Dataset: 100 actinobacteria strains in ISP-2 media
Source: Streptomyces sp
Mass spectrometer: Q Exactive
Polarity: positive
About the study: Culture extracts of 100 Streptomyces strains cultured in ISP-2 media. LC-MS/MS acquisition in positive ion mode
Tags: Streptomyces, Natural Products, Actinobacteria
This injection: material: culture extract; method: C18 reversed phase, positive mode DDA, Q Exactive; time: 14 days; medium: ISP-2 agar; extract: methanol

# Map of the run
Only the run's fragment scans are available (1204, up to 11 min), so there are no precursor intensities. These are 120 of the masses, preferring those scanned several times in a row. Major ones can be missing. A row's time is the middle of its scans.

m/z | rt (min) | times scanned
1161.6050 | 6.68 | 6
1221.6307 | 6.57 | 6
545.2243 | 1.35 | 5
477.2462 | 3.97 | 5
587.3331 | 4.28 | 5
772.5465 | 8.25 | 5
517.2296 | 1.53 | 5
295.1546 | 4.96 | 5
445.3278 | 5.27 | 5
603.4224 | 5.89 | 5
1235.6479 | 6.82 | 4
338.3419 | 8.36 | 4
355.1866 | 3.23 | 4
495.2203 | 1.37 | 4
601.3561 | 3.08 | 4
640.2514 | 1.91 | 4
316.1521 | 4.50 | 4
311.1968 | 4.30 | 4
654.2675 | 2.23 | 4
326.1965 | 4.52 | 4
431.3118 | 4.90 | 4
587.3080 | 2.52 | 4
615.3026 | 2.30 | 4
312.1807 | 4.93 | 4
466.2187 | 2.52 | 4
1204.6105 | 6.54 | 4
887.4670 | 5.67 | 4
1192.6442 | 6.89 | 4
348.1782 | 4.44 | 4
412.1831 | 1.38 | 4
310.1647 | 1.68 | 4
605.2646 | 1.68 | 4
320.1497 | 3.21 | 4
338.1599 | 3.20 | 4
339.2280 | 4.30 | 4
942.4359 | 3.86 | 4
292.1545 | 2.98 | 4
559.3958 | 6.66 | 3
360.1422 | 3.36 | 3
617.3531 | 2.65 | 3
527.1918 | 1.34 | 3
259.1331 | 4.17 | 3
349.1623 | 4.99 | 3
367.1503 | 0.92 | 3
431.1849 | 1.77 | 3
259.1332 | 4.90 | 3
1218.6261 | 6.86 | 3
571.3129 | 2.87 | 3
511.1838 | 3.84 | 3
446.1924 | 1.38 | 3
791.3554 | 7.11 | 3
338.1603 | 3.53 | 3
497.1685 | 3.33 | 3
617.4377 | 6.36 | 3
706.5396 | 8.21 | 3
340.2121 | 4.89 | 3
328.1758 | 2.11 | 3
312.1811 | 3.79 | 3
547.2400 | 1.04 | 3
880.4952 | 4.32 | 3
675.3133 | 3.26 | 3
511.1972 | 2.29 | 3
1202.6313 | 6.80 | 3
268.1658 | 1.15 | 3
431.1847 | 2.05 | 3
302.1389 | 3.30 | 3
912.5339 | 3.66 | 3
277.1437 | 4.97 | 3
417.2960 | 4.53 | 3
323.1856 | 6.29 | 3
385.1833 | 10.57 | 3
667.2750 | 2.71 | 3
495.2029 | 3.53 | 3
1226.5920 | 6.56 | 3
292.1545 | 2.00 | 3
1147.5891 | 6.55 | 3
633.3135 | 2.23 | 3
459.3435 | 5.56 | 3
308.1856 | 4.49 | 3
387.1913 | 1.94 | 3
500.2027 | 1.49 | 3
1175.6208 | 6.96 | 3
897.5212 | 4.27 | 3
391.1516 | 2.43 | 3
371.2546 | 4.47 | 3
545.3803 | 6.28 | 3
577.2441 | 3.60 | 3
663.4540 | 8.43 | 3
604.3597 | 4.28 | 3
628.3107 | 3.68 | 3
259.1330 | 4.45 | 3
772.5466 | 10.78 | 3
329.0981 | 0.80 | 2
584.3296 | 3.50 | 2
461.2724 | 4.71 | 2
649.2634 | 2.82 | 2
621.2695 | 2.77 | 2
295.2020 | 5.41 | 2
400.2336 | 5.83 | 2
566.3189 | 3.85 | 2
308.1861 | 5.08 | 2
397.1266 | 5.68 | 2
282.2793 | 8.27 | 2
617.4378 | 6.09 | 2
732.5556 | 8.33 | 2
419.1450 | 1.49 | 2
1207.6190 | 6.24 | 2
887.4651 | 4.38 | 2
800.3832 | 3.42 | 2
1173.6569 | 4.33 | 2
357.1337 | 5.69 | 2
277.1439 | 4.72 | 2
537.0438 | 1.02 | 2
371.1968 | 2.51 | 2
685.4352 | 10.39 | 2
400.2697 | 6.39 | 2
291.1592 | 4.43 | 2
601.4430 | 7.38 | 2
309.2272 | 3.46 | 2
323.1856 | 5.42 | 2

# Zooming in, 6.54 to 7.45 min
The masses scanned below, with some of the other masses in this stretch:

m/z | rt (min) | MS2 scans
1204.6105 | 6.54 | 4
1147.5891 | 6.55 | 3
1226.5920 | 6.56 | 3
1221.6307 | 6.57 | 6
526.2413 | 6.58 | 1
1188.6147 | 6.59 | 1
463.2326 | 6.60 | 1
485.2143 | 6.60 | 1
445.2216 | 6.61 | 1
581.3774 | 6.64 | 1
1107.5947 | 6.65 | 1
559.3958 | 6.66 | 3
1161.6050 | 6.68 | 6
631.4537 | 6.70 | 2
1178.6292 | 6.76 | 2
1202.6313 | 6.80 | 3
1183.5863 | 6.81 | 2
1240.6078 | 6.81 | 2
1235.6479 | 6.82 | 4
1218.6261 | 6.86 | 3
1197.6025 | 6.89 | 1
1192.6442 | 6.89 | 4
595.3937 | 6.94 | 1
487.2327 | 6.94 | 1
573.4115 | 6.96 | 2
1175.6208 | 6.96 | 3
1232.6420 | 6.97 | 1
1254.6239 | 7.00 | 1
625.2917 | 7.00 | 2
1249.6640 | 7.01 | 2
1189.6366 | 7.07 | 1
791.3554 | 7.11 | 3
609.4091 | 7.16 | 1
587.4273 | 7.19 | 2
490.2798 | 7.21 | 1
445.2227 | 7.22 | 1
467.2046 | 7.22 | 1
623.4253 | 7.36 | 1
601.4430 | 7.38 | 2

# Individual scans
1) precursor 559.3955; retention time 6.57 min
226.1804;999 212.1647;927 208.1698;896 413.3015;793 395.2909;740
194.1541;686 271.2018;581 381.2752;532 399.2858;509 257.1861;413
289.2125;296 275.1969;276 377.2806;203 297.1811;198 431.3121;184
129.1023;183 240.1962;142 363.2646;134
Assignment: Ion formula probably C29H55N2O8+. Confidence 0.54.
Fragment ions: 129.1023 C6H13N2O+ | 194.1541 C12H20NO+ | 208.1698 C13H22NO+ | 212.1647 C12H22NO2+ | 226.1804 C13H24NO2+ | 240.1962 C14H26NO2+ | 257.1861 C13H25N2O3+ | 271.2018 C14H27N2O3+ | 275.1969 C13H27N2O4+ | 289.2125 C14H29N2O4+ | 297.1811 C15H25N2O4+ | 381.2752 C21H37N2O4+ (C8H18O4 lost) | 395.2909 C22H39N2O4+ (C7H16O4 lost) | 399.2858 C21H39N2O5+ (C8H16O3 lost) | 413.3015 C22H41N2O5+ (C7H14O3 lost) | 431.3121 C22H43N2O6+ (C7H12O2 lost)

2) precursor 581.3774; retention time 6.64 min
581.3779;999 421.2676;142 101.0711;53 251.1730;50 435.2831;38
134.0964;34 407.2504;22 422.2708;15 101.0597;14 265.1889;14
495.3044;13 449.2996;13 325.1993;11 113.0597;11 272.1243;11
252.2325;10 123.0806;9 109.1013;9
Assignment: Ion C29H54N2NaO8+, likely [M+Na]+ of C29H54N2O8; structure open. Confidence 0.92. Likely class: Carboxylic acids and derivatives. This ion alone may not settle the call.
Fragment ions: 101.0597 C5H9O2+ | 101.0711 C4H9N2O+ | 109.1013 C8H13+ | 113.0597 C6H9O2+ | 123.0806 C8H11O+ | 134.0964 C9H12N+ | 251.1730 C12H24N2NaO2+ | 252.2325 C16H30NO+ | 265.1889 C13H26N2NaO2+ | 325.1993 C16H30NaO5+ | 407.2504 C20H36N2NaO5+ (C9H18O3 lost) | 421.2676 C21H38N2NaO5+ (C8H16O3 lost) | 435.2831 C22H40N2NaO5+ (C7H14O3 lost) | 449.2996 C23H42N2NaO5+ (C6H12O3 lost) | 581.3779 C29H54N2NaO8+ precursor

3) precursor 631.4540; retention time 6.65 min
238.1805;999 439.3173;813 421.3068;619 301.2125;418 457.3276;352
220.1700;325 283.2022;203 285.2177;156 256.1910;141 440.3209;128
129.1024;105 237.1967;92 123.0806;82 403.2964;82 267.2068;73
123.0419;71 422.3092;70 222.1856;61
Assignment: Ion C33H63N2O9+, likely [M+H]+ of C33H62N2O9; structure open. Confidence 0.99. Likely class: Carboxylic acids and derivatives.
Fragment ions: 123.0806 C8H11O+ | 129.1024 C6H13N2O+ | 220.1700 C14H22NO+ | 222.1856 C14H24NO+ | 237.1967 C14H25N2O+ | 238.1805 C14H24NO2+ | 256.1910 C14H26NO3+ | 267.2068 C15H27N2O2+ | 283.2022 C15H27N2O3+ | 285.2177 C15H29N2O3+ | 301.2125 C15H29N2O4+ | 439.3173 C24H43N2O5+ (C9H20O4 lost) | 457.3276 C24H45N2O6+ (C9H18O3 lost)

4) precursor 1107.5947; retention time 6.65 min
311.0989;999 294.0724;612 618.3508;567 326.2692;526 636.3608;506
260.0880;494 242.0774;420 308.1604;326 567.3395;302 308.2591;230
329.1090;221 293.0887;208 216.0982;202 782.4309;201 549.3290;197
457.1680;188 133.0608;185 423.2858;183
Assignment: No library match. No confident formula.

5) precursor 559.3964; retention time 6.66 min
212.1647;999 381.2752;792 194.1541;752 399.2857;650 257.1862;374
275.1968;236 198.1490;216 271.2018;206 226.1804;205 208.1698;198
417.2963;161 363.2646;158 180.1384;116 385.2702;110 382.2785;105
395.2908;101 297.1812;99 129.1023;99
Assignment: Appears at about the same time as scan 2, and the two masses fit one molecule, C29H54N2O8, as [M+Na]+ there and [M+H]+ here. That would make the ion C29H55N2O8+.
Fragment ions: 129.1023 C6H13N2O+ | 180.1384 C11H18NO+ | 194.1541 C12H20NO+ | 198.1490 C11H20NO2+ | 208.1698 C13H22NO+ | 212.1647 C12H22NO2+ | 226.1804 C13H24NO2+ | 257.1862 C13H25N2O3+ | 271.2018 C14H27N2O3+ | 275.1968 C13H27N2O4+ | 297.1812 C15H25N2O4+ | 381.2752 C21H37N2O4+ (C8H18O4 lost) | 385.2702 C20H37N2O5+ (C9H18O3 lost) | 395.2908 C22H39N2O4+ (C7H16O4 lost) | 399.2857 C21H39N2O5+ (C8H16O3 lost) | 417.2963 C21H41N2O6+ (C8H14O2 lost)

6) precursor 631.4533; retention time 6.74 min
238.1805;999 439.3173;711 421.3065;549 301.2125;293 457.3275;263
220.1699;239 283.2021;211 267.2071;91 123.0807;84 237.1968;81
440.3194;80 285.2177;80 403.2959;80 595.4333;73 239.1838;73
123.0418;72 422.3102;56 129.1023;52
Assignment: Ion C33H63N2O9+, likely [M+H]+ of C33H62N2O9; structure open. Confidence 0.99. Likely class: Carboxylic acids and derivatives.
Fragment ions: 123.0807 C8H11O+ | 129.1023 C6H13N2O+ | 220.1699 C14H22NO+ | 237.1968 C14H25N2O+ | 238.1805 C14H24NO2+ | 267.2071 C15H27N2O2+ | 283.2021 C15H27N2O3+ | 285.2177 C15H29N2O3+ | 301.2125 C15H29N2O4+ | 439.3173 C24H43N2O5+ (C9H20O4 lost) | 457.3275 C24H45N2O6+ (C9H18O3 lost) | 595.4333 C33H59N2O7+ (2 H2O lost)

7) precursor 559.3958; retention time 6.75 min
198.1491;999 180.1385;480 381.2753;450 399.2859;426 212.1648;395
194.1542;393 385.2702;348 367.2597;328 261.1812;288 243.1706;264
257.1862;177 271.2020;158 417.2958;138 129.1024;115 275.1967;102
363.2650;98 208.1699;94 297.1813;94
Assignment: Elutes with scan 2, and together they fit one molecule, C29H54N2O8, as [M+Na]+ there and [M+H]+ here. The ion is then C29H55N2O8+.
Fragment ions: 129.1024 C6H13N2O+ | 180.1385 C11H18NO+ | 194.1542 C12H20NO+ | 198.1491 C11H20NO2+ | 208.1699 C13H22NO+ | 212.1648 C12H22NO2+ | 243.1706 C12H23N2O3+ | 257.1862 C13H25N2O3+ | 261.1812 C12H25N2O4+ | 271.2020 C14H27N2O3+ | 275.1967 C13H27N2O4+ | 297.1813 C15H25N2O4+ | 367.2597 C20H35N2O4+ (C9H20O4 lost) | 381.2753 C21H37N2O4+ (C8H18O4 lost) | 385.2702 C20H37N2O5+ (C9H18O3 lost) | 399.2859 C21H39N2O5+ (C8H16O3 lost) | 417.2958 C21H41N2O6+ (C8H14O2 lost)

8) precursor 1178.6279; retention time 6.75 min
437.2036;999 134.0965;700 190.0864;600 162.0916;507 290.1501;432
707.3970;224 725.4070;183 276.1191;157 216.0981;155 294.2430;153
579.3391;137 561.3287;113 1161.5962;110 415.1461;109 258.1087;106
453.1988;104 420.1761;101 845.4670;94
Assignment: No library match. No confident formula. By mass alone: 134.0965 C9H12N+.

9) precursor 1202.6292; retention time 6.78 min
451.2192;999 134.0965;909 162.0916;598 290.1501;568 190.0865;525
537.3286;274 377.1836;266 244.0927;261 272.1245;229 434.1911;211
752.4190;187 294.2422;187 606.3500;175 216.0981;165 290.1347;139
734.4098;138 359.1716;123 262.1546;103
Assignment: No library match. No confident formula. By mass alone: 134.0965 C9H12N+.

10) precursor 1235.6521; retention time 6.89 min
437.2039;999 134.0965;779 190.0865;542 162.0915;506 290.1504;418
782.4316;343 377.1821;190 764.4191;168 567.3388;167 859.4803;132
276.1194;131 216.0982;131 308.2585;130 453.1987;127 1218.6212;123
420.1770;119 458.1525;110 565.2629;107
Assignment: Ion formula probably C56H91N12O19+. This ion alone may not settle the call. Confidence 0.85.
Fragment ions: 134.0965 C9H12N+ | 162.0915 C10H12NO+ | 190.0865 C11H12NO2+ | 290.1504 C15H20N3O3+ | 308.2585 C19H34NO2+ | 1218.6212 C56H88N11O19+ (NH3 lost)

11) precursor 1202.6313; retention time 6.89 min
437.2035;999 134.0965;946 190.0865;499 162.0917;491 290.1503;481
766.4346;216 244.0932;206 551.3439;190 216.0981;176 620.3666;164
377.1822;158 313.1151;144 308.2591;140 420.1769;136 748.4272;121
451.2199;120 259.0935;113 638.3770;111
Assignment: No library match. No confident formula. By mass alone: 134.0965 C9H12N+.

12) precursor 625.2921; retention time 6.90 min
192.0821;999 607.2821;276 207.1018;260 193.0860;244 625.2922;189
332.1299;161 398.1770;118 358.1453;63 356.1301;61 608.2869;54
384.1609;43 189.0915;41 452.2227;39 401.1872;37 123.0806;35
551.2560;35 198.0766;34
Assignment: Ion C34H42FN2O8+; neutral C34H41FN2O8, RDBE 15; structure open.
Fragment ions: 192.0821 C11H11FNO+ | 607.2821 C34H40FN2O7+ (H2O lost) | 625.2922 C34H42FN2O8+ precursor

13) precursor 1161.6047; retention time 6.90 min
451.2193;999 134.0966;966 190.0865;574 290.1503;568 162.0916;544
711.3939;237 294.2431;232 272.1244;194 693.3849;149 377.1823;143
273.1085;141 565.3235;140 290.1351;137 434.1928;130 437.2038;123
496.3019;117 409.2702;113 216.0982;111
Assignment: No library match. No confident formula. By mass alone: 134.0966 C9H12N+.

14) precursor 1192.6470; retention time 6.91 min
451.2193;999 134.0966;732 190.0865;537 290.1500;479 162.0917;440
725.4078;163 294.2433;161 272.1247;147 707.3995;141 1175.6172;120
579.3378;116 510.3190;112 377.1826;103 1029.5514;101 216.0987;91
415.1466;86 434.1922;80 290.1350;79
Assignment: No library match. No confident formula. Losses from the precursor: NH3 to 1175.6172. By mass alone: 134.0966 C9H12N+.

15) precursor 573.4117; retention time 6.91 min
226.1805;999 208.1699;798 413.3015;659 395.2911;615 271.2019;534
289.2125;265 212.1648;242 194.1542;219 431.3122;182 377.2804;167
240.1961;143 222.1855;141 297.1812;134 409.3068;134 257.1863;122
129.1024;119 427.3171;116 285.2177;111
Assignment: Tentatively Dudomycin A, CC(C)CCC(O)CC(=O)NCCCCC(NC(=O)CC(CCC(C)C)OC(=O)CC(O)CCC(C)C)C(=O)O or a related isomer (C30H56N2O8, [M+H]+). Confidence 0.50. Likely class: Carboxylic acids and derivatives.
Candidates for C30H56N2O8 [M+H]+, with the chance of each: Dudomycin A, CC(C)CCC(O)CC(=O)NCCCCC(NC(=O)CC(CCC(C)C)OC(=O)CC(O)CCC(C)C)C(=O)O, p=0.16 | something else, p=0.84
Fragment ions: 129.1024 C6H13N2O+ | 194.1542 C12H20NO+ | 208.1699 C13H22NO+ | 212.1648 C12H22NO2+ | 222.1855 C14H24NO+ | 226.1805 C13H24NO2+ | 240.1961 C14H26NO2+ | 257.1863 C13H25N2O3+ | 271.2019 C14H27N2O3+ | 285.2177 C15H29N2O3+ | 289.2125 C14H29N2O4+ | 297.1812 C15H25N2O4+ | 395.2911 C22H39N2O4+ (C8H18O4 lost) | 409.3068 C23H41N2O4+ (C7H16O4 lost) | 413.3015 C22H41N2O5+ (C8H16O3 lost) | 427.3171 C23H43N2O5+ (C7H14O3 lost) | 431.3122 C22H43N2O6+ (C8H14O2 lost)

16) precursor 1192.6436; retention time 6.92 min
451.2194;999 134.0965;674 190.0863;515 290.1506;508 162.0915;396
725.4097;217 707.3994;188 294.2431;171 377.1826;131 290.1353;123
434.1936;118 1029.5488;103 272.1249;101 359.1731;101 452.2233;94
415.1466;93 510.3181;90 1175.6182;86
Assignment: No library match. No confident formula. By mass alone: 134.0965 C9H12N+.

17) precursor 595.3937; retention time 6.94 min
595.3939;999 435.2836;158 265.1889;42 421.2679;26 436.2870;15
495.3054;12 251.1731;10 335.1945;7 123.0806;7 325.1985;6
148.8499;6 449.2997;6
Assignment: Appears at about the same time as scan 15, and together they fit one molecule, C30H56N2O8, as [M+H]+ there and [M+Na]+ here. The ion is then C30H56N2NaO8+.
Candidates for C30H56N2O8 [M+Na]+, with the chance of each: Dudomycin A, CC(C)CCC(O)CC(=O)NCCCCC(NC(=O)CC(CCC(C)C)OC(=O)CC(O)CCC(C)C)C(=O)O, p=0.46 | something else, p=0.54
Fragment ions: 123.0806 C8H11O+ | 251.1731 C12H24N2NaO2+ | 265.1889 C13H26N2NaO2+ | 335.1945 C16H28N2NaO4+ | 421.2679 C21H38N2NaO5+ (C9H18O3 lost) | 435.2836 C22H40N2NaO5+ (C8H16O3 lost) | 495.3054 C24H44N2NaO7+ (C6H12O lost) | 595.3939 C30H56N2NaO8+ precursor

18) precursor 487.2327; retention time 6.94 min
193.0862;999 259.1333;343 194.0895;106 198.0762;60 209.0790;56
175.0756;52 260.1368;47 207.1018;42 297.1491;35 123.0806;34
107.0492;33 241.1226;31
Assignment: Ion formula probably C27H35O8+. Confidence 0.57.
Fragment ions: 175.0756 C11H11O2+ | 193.0862 C11H13O3+ | 207.1018 C12H15O3+ | 259.1333 C16H19O3+

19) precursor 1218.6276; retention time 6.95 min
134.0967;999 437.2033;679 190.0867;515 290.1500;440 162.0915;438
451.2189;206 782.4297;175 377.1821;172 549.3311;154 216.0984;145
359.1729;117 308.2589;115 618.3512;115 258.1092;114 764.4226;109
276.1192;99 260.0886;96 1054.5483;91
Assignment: Tentatively CCC(C)CCCCCCCCCCC(=O)NC1C(=O)NC(CC(=O)O)C(=O)NC(C(O)CC(N)=O)C(=O)NC(CO)C(=O)N(C)C(CC(N)=O)C(=O)N(C)C(Cc2ccccc2)C(=O)NC(CCC(N)=O)C(=O)NC(CCC(=O)O)C(=O)OC1C or a related isomer (C56H87N11O19, [M+H]+). Confidence 0.52.
Fragment ions: 134.0967 C9H12N+ | 162.0915 C10H12NO+ | 190.0867 C11H12NO2+ | 290.1500 C15H20N3O3+ | 308.2589 C19H34NO2+

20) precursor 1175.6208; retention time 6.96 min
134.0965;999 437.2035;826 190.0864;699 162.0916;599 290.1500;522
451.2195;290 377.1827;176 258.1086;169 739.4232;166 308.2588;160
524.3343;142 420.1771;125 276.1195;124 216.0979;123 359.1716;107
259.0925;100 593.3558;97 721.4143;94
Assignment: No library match. No confident formula. By mass alone: 134.0965 C9H12N+.

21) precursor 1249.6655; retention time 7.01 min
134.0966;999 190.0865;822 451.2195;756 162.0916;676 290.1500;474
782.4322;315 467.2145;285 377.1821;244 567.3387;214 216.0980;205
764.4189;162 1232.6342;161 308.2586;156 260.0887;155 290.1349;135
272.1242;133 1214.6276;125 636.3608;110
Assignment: Ion formula probably C62H102KN2O21+. This ion alone may not settle the call. Confidence 0.66.
Fragment ions: 134.0966 C9H12N+ | 162.0916 C10H12NO+ | 190.0865 C11H12NO2+ | 260.0887 C9H19KNO5+ | 272.1242 C13H20O6+• | 290.1500 C17H22O4+• | 308.2586 C19H34NO2+ | 1214.6276 C62H97KNO20+ (H2O + NH3 lost) | 1232.6342 C62H99KNO21+ (NH3 lost)

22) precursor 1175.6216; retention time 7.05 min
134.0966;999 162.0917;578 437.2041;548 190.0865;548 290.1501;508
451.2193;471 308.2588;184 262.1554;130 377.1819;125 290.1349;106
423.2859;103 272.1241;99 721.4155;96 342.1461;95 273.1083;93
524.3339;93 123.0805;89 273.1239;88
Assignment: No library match. No confident formula. By mass alone: 134.0966 C9H12N+.

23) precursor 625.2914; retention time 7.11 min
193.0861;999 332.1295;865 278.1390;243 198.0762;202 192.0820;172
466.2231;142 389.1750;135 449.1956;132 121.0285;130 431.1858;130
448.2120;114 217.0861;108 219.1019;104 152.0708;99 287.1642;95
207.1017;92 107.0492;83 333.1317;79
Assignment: Ion formula probably C37H41N2O7+. Confidence 0.81.
Fragment ions: 107.0492 C7H7O+ | 121.0285 C7H5O2+ | 152.0708 C8H10NO2+ | 192.0820 C14H10N+ | 193.0861 C11H13O3+ | 198.0762 C9H12NO4+ | 207.1017 C12H15O3+ | 217.0861 C13H13O3+ | 219.1019 C13H15O3+ | 278.1390 C15H20NO4+ | 287.1642 C18H23O3+ | 332.1295 C21H18NO3+ | 389.1750 C25H25O4+ | 431.1858 C27H27O5+ (C10H14N2O2 lost) | 448.2120 C27H30NO5+ (C10H11NO2 lost) | 449.1956 C27H29O6+ (C10H12N2O lost) | 466.2231 C27H32NO6+ (C10H9NO lost)

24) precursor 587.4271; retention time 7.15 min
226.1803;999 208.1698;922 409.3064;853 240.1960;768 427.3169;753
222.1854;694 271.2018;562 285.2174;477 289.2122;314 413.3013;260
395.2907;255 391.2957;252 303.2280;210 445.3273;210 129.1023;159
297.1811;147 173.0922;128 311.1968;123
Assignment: Ion C31H59N2O8+, likely [M+H]+ of C31H58N2O8; structure open. Confidence 0.99. Likely class: Carboxylic acids and derivatives.
Fragment ions: 129.1023 C6H13N2O+ | 173.0922 C7H13N2O3+ | 208.1698 C13H22NO+ | 222.1854 C14H24NO+ | 226.1803 C13H24NO2+ | 240.1960 C14H26NO2+ | 271.2018 C14H27N2O3+ | 285.2174 C15H29N2O3+ | 289.2122 C14H29N2O4+ | 297.1811 C15H25N2O4+ | 303.2280 C15H31N2O4+ | 311.1968 C16H27N2O4+ | 395.2907 C22H39N2O4+ (C9H20O4 lost) | 409.3064 C23H41N2O4+ (C8H18O4 lost) | 413.3013 C22H41N2O5+ (C9H18O3 lost) | 427.3169 C23H43N2O5+ (C8H16O3 lost) | 445.3273 C23H45N2O6+ (C8H14O2 lost)

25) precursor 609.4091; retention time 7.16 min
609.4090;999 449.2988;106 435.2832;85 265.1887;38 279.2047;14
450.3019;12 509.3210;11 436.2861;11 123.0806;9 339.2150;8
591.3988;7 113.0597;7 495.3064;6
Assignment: Comes out with scan 24, and together they fit one molecule, C31H58N2O8, as [M+H]+ there and [M+Na]+ here. The ion is then C31H58N2NaO8+.
Fragment ions: 113.0597 C6H9O2+ | 123.0806 C8H11O+ | 265.1887 C13H26N2NaO2+ | 279.2047 C14H28N2NaO2+ | 339.2150 C17H32NaO5+ | 435.2832 C22H40N2NaO5+ (C9H18O3 lost) | 449.2988 C23H42N2NaO5+ (C8H16O3 lost) | 509.3210 C25H46N2NaO7+ (C6H12O lost) | 591.3988 C31H56N2NaO7+ (H2O lost) | 609.4090 C31H58N2NaO8+ precursor

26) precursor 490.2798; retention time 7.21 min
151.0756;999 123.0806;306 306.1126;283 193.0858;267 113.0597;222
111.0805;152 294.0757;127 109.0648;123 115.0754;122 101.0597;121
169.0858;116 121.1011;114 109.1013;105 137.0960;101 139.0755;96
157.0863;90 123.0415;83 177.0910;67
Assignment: Ion formula probably C27H40NO7+. Confidence 0.76.
Fragment ions: 101.0597 C5H9O2+ | 109.0648 C7H9O+ | 109.1013 C8H13+ | 111.0805 C7H11O+ | 113.0597 C6H9O2+ | 115.0754 C6H11O2+ | 121.1011 C9H13+ | 123.0806 C8H11O+ | 137.0960 C9H13O+ | 139.0755 C8H11O2+ | 151.0756 C9H11O2+ | 157.0863 C8H13O3+ | 169.0858 C9H13O3+ | 177.0910 C11H13O2+ | 193.0858 C11H13O3+

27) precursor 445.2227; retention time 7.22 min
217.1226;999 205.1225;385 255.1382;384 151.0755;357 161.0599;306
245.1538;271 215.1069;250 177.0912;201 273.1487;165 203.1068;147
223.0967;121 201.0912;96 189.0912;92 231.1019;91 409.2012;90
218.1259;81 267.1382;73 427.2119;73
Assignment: The ion is C25H33O7+. Confidence 0.99.
Fragment ions: 151.0755 C9H11O2+ | 161.0599 C10H9O2+ | 177.0912 C11H13O2+ | 189.0912 C12H13O2+ | 201.0912 C13H13O2+ | 203.1068 C13H15O2+ | 205.1225 C13H17O2+ | 215.1069 C14H15O2+ | 217.1226 C14H17O2+ | 223.0967 C12H15O4+ | 231.1019 C14H15O3+ | 245.1538 C16H21O2+ | 255.1382 C17H19O2+ (C8H14O5 lost) | 267.1382 C18H19O2+ (C7H14O5 lost) | 273.1487 C17H21O3+ (C8H12O4 lost) | 409.2012 C25H29O5+ (2 H2O lost) | 427.2119 C25H31O6+ (H2O lost)

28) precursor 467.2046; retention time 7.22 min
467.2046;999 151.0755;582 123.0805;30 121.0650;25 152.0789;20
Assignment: The ion is C25H32NaO7+. This ion alone may not settle the call. Confidence 0.97.
Fragment ions: 121.0650 C8H9O+ | 123.0805 C8H11O+ | 151.0755 C9H11O2+ | 467.2046 C25H32NaO7+ precursor

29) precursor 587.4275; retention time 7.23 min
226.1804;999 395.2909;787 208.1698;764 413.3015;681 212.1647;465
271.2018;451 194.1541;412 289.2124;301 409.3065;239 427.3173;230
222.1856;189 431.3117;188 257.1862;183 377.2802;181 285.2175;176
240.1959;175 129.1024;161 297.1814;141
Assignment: Ion C31H59N2O8+, likely [M+H]+ of C31H58N2O8; structure open. Confidence 1.00. Likely class: Carboxylic acids and derivatives.
Fragment ions: 129.1024 C6H13N2O+ | 194.1541 C12H20NO+ | 208.1698 C13H22NO+ | 212.1647 C12H22NO2+ | 222.1856 C14H24NO+ | 226.1804 C13H24NO2+ | 240.1959 C14H26NO2+ | 257.1862 C13H25N2O3+ | 271.2018 C14H27N2O3+ | 285.2175 C15H29N2O3+ | 289.2124 C14H29N2O4+ | 297.1814 C15H25N2O4+ | 395.2909 C22H39N2O4+ (C9H20O4 lost) | 409.3065 C23H41N2O4+ (C8H18O4 lost) | 413.3015 C22H41N2O5+ (C9H18O3 lost) | 427.3173 C23H43N2O5+ (C8H16O3 lost) | 431.3117 C22H43N2O6+ (C9H16O2 lost)

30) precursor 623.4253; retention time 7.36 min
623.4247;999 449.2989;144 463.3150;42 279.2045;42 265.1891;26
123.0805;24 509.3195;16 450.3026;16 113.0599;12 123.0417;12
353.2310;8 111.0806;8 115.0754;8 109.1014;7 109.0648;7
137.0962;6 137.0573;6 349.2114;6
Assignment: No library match. No confident formula. By mass alone: 113.0599 C6H9O2+, 111.0806 C7H11O+.

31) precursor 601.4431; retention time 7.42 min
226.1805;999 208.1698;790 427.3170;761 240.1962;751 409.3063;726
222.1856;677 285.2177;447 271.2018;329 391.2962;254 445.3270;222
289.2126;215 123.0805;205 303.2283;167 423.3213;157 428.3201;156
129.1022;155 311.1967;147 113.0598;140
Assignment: Ion formula probably C32H61N2O8+. Confidence 0.50.
Fragment ions: 113.0598 C6H9O2+ | 123.0805 C8H11O+ | 129.1022 C6H13N2O+ | 208.1698 C13H22NO+ | 222.1856 C14H24NO+ | 226.1805 C13H24NO2+ | 240.1962 C14H26NO2+ | 271.2018 C14H27N2O3+ | 285.2177 C15H29N2O3+ | 289.2126 C14H29N2O4+ | 303.2283 C15H31N2O4+ | 311.1967 C16H27N2O4+ | 409.3063 C23H41N2O4+ (C9H20O4 lost) | 423.3213 C24H43N2O4+ (C8H18O4 lost) | 427.3170 C23H43N2O5+ (C9H18O3 lost) | 445.3270 C23H45N2O6+ (C9H16O2 lost)

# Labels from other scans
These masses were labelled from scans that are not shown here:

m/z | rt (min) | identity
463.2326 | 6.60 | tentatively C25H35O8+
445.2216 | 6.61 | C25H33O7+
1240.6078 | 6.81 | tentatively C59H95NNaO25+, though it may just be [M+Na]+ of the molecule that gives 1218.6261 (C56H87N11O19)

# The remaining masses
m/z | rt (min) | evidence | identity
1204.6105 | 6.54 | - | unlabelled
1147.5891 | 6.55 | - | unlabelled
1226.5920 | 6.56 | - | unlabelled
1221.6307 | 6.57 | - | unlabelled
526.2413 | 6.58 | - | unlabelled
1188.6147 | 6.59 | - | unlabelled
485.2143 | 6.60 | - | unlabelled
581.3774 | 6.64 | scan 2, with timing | probably [M+Na]+ of the molecule that gives 559.3958 (C29H54N2O8)
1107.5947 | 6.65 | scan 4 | unlabelled
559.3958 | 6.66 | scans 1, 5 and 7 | probably C29H54N2O8 [M+H]+
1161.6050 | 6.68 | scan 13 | unlabelled
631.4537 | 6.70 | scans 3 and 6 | probably C33H62N2O9 [M+H]+
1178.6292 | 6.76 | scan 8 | unlabelled
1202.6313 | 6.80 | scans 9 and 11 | unlabelled
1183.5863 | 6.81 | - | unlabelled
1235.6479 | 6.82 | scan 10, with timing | probably [M+NH4]+ of the molecule that gives 1218.6261 (C56H87N11O19)
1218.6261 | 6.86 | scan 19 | tentatively CCC(C)CCCCCCCCCCC(=O)NC1C(=O)NC(CC(=O)O)C(=O)NC(C(O)CC(N)=O)C(=O)NC(CO)C(=O)N(C)C(CC(N)=O)C(=O)N(C)C(Cc2ccccc2)C(=O)NC(CCC(N)=O)C(=O)NC(CCC(=O)O)C(=O)OC1C or an isomer, C56H87N11O19 [M+H]+
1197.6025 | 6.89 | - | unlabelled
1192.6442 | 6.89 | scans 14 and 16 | unlabelled
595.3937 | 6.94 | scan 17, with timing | probably [M+Na]+ of the molecule that gives 573.4115 (tentatively Dudomycin A or an isomer)
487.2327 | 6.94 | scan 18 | tentatively C27H35O8+
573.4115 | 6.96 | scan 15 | tentatively Dudomycin A or an isomer, C30H56N2O8 [M+H]+
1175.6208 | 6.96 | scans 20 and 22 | unlabelled
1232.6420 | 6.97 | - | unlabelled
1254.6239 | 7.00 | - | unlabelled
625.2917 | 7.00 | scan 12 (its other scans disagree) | C34H42FN2O8+
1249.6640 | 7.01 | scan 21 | tentatively C62H102KN2O21+
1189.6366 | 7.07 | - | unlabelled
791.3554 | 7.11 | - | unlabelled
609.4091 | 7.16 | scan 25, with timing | probably [M+Na]+ of the molecule that gives 587.4273 (C31H58N2O8)
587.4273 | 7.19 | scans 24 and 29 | probably C31H58N2O8 [M+H]+
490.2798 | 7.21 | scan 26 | tentatively C27H40NO7+
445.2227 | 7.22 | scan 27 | C25H33O7+
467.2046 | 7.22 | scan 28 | probably C25H32NaO7+
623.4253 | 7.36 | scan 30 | unlabelled
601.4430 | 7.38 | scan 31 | tentatively C32H61N2O8+

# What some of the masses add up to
- At 6.66 min, 2 masses probably come from one molecule, C29H54N2O8: 559.3958 [M+H]+ and 581.3774 [M+Na]+.
- At 6.86 min, 2 masses probably come from one molecule, tentatively CCC(C)CCCCCCCCCCC(=O)NC1C(=O)NC(CC(=O)O)C(=O)NC(C(O)CC(N)=O)C(=O)NC(CO)C(=O)N(C)C(CC(N)=O)C(=O)N(C)C(Cc2ccccc2)C(=O)NC(CCC(N)=O)C(=O)NC(CCC(=O)O)C(=O)OC1C or an isomer (C56H87N11O19): 1218.6261 [M+H]+ and 1235.6479 [M+NH4]+.
- At 6.96 min, 2 masses probably come from one molecule, tentatively Dudomycin A or an isomer (C30H56N2O8): 573.4115 [M+H]+ and 595.3937 [M+Na]+.
- At 7.19 min, 2 masses probably come from one molecule, C31H58N2O8: 587.4273 [M+H]+ and 609.4091 [M+Na]+.